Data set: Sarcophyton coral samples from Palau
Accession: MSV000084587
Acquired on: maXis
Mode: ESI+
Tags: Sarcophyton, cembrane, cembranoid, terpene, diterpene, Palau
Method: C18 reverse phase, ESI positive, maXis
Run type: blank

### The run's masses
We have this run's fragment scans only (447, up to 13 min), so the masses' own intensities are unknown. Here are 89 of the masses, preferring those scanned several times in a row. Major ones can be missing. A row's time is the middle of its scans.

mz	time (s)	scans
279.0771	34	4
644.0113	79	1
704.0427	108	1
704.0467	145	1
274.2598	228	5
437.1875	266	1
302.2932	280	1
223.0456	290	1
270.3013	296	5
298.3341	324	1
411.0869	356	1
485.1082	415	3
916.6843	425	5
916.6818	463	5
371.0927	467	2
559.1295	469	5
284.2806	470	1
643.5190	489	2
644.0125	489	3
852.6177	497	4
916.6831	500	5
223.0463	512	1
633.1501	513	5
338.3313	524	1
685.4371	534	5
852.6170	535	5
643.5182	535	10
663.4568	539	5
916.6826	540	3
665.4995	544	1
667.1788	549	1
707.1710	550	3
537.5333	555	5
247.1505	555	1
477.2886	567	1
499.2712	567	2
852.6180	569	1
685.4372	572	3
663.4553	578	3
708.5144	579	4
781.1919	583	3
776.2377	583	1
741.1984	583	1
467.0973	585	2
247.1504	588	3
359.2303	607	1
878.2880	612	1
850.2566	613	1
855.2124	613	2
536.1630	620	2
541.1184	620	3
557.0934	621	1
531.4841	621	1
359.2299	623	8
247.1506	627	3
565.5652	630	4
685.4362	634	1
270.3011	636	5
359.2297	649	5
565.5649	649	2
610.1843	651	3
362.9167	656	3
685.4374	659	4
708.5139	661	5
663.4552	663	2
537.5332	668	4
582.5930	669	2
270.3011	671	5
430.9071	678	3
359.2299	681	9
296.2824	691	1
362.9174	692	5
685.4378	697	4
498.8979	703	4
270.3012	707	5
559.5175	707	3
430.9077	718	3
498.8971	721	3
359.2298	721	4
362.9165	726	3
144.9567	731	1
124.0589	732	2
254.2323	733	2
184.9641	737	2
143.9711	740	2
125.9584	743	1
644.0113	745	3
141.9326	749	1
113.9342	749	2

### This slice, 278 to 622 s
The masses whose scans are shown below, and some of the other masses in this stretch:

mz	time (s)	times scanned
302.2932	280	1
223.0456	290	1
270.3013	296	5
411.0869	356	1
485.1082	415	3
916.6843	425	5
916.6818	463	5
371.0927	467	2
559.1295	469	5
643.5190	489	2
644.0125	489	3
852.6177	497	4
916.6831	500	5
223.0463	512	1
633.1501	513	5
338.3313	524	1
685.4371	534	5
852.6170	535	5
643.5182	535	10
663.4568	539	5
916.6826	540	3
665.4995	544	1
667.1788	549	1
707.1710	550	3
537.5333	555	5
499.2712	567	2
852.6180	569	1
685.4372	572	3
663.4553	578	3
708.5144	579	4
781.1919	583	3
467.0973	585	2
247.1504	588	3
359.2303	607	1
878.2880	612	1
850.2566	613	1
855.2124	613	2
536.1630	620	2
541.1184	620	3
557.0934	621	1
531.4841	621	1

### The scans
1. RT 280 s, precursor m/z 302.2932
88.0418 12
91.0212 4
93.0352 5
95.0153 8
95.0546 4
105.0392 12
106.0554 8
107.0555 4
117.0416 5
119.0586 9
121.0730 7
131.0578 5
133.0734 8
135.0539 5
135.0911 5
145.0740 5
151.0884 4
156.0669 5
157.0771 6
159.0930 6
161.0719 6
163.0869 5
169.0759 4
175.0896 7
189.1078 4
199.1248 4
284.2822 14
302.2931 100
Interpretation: Precursor loses H2O to 284.2822.

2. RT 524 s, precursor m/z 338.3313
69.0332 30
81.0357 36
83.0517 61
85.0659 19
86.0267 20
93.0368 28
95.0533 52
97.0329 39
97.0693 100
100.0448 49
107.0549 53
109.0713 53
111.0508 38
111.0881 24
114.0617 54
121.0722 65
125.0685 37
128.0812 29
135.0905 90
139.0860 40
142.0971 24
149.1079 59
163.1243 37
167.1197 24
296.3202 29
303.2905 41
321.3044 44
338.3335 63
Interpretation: Precursor loses NH3 to 321.3044, C2H2O to 296.3202.

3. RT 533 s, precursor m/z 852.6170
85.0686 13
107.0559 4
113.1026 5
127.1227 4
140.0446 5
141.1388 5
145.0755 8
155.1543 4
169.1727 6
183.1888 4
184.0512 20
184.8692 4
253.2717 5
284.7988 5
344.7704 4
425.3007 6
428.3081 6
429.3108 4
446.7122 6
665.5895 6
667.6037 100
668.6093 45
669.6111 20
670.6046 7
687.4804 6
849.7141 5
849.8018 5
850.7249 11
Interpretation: Tentative composition C48H87NO9P+.
Fragment ions:
  m/z 667.6037 C45H79O3+

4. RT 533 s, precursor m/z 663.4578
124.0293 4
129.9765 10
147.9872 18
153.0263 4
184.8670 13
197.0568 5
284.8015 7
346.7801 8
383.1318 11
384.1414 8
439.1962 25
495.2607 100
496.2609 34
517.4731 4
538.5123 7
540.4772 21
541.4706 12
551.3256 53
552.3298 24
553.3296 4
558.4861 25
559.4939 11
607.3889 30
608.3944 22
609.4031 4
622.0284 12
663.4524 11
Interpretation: Tentative composition C42H64O4P+. A better scan would help confirm this. Some main peaks are unassigned, so the spectrum may be mixed.

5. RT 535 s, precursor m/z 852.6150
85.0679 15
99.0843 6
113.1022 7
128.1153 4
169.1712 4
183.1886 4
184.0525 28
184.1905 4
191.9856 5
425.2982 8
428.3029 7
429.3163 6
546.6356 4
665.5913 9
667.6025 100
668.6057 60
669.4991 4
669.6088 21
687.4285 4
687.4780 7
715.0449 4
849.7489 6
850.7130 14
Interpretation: Tentative composition C48H87NO9P+.
Fragment ions:
  m/z 429.3163 C31H41O+
  m/z 667.6025 C45H79O3+

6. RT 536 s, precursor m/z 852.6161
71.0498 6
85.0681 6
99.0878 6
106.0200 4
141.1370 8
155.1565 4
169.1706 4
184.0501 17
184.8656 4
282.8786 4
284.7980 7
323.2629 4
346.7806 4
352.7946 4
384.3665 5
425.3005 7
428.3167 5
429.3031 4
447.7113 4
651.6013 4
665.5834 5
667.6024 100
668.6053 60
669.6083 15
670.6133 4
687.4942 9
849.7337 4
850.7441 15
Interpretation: Tentative composition C48H87NO9P+.
Fragment ions:
  m/z 71.0498 C4H7O+
  m/z 428.3167 C27H42NO3+
  m/z 665.5834 C38H82O6P+
  m/z 667.6024 C45H79O3+
  m/z 687.4942 C38H72O8P+

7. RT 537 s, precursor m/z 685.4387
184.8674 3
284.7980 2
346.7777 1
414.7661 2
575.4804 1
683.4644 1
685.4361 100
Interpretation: Tentative composition C42H63NaO4P+. Another ion of the same compound would help confirm this.

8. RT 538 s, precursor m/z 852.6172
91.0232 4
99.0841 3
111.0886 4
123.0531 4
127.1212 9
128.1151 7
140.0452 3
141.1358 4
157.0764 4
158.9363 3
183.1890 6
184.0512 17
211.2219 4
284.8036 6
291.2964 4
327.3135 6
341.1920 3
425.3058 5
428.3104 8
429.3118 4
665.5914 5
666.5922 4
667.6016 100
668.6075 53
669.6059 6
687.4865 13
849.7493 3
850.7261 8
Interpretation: Tentative composition C48H87NO9P+.
Fragment ions:
  m/z 184.0512 C12H8O2+•
  m/z 425.3058 C28H41O3+
  m/z 429.3118 C24H46O4P+
  m/z 667.6016 C45H79O3+

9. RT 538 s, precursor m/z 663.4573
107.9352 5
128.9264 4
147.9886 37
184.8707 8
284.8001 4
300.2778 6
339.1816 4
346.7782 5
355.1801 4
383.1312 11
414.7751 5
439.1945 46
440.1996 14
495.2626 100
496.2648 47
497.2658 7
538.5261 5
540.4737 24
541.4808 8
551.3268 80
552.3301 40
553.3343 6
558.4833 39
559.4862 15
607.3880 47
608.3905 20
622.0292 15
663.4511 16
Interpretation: Composition C42H64O4P+; not identified further. A better scan would help confirm this.

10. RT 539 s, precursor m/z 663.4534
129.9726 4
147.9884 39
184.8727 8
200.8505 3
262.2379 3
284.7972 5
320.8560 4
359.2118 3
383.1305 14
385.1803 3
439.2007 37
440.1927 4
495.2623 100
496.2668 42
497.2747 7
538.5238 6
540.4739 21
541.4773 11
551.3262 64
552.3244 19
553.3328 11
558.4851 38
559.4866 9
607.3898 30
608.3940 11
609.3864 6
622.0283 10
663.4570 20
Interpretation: Composition C42H64O4P+; not identified further. A better scan would help confirm this.

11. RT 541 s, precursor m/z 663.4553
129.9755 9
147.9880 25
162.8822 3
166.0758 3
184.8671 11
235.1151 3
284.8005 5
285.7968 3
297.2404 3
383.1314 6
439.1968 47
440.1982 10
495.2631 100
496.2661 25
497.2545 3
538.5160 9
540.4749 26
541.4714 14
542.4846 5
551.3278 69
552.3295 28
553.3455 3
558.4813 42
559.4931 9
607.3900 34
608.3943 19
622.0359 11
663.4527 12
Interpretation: Composition C42H64O4P+; not identified further.

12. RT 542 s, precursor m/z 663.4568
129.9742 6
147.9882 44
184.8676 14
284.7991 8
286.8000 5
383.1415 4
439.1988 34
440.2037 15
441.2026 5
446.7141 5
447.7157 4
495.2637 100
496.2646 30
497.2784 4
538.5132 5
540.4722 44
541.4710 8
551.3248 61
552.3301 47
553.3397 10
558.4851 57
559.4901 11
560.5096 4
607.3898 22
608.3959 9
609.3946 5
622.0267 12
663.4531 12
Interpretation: Composition C42H64O4P+; not identified further. A better scan would help confirm this.

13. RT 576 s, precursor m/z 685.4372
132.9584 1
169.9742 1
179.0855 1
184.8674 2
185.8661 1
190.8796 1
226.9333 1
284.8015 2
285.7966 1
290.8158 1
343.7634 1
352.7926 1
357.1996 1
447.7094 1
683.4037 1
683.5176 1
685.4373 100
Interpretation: Composition C42H63NaO4P+; not identified further. Another ion of the same compound would help confirm this.

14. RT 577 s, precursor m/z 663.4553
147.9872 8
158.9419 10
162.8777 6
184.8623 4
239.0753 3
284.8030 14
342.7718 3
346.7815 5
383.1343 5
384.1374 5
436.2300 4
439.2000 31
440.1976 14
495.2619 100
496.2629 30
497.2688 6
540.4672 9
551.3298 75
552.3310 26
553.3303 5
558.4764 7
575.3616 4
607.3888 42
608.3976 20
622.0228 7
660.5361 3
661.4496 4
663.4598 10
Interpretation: Tentative composition C42H64O4P+. The call may need more than this one scan.

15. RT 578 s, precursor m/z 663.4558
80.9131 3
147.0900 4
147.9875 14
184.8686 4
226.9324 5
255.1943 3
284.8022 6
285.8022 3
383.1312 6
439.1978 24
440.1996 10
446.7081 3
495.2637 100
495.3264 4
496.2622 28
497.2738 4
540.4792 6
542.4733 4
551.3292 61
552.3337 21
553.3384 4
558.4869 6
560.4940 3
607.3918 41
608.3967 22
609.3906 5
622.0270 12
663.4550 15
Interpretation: Likely Tris(2,4-di-tert-butylphenyl)phosphate, CC(C)(C)c1ccc(OP(=O)(Oc2ccc(C(C)(C)C)cc2C(C)(C)C)Oc2ccc(C(C)(C)C)cc2C(C)(C)C)c(C(C)(C)C)c1 (C42H63O4P, [M+H]+).

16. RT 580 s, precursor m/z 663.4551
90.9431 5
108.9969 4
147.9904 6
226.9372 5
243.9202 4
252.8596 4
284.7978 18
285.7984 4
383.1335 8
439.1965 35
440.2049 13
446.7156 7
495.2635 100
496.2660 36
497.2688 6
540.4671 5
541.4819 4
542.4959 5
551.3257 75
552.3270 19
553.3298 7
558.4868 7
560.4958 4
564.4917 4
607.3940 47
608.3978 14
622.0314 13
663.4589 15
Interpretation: Likely Tris(2,4-di-tert-butylphenyl)phosphate, CC(C)(C)c1ccc(OP(=O)(Oc2ccc(C(C)(C)C)cc2C(C)(C)C)Oc2ccc(C(C)(C)C)cc2C(C)(C)C)c(C(C)(C)C)c1 (C42H63O4P, [M+H]+).

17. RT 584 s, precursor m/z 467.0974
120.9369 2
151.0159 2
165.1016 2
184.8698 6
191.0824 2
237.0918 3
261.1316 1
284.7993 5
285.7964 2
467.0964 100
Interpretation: Reads as inorganic or metal-containing ion. A better scan would help confirm this.

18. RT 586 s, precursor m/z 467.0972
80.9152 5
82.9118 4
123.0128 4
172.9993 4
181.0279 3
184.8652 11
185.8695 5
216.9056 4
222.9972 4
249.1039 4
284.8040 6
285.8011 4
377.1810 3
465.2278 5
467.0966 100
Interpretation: Reads as inorganic or metal-containing ion. A better scan would help confirm this.

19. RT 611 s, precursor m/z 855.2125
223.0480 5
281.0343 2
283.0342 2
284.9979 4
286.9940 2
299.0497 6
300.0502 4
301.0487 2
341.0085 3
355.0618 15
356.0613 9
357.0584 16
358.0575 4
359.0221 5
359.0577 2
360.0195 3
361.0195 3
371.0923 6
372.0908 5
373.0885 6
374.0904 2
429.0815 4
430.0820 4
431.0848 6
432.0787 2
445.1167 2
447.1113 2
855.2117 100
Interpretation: Composition C42H40NaO18+; not identified further. A better scan would help confirm this.
Fragment ions:
  m/z 357.0584 C16H14NaO8+
  m/z 359.0221 C11H12NaO12+
  m/z 359.0577 C12H16NaO11+
  m/z 361.0195 C16H9O10+
  m/z 371.0923 C23H15O5+
  m/z 373.0885 C17H18NaO8+
  m/z 429.0815 C21H17O10+
  m/z 447.1113 C16H24NaO13+
  m/z 855.2117 C42H40NaO18+ precursor

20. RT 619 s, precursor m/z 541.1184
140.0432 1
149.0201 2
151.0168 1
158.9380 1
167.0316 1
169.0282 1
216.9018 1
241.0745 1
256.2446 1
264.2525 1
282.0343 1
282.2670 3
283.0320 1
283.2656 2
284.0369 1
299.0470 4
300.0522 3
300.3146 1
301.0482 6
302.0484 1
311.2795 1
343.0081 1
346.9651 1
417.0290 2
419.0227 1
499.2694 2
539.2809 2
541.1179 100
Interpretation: Candidate ion formulas, none certain: C17H26N4O14P+ 0.08.

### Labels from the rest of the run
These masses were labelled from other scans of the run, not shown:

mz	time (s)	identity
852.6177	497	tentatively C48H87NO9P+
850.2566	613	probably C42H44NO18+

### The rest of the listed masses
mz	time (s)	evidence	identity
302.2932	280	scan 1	unassigned
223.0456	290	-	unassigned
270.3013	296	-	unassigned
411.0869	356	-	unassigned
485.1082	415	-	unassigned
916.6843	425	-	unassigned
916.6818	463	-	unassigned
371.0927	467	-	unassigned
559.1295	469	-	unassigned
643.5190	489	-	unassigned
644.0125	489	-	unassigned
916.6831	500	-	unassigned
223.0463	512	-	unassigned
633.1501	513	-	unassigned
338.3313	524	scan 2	unassigned
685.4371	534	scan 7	tentatively C42H63NaO4P+
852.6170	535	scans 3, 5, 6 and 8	tentatively C48H87NO9P+
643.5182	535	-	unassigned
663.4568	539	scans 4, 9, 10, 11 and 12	tentatively C42H64O4P+ (the spectrum may be mixed)
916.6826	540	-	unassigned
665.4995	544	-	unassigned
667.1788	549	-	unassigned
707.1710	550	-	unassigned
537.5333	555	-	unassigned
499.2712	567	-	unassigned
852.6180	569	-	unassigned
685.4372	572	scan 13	probably C42H63NaO4P+
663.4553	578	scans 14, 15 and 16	likely Tris(2,4-di-tert-butylphenyl)phosphate, C42H63O4P [M+H]+, usually a lab contaminant
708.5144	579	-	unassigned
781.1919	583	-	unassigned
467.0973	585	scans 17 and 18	probably an inorganic or metal-containing ion
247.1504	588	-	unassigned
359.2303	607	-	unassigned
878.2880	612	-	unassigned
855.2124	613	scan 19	probably C42H40NaO18+
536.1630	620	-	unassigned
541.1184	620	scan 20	unassigned
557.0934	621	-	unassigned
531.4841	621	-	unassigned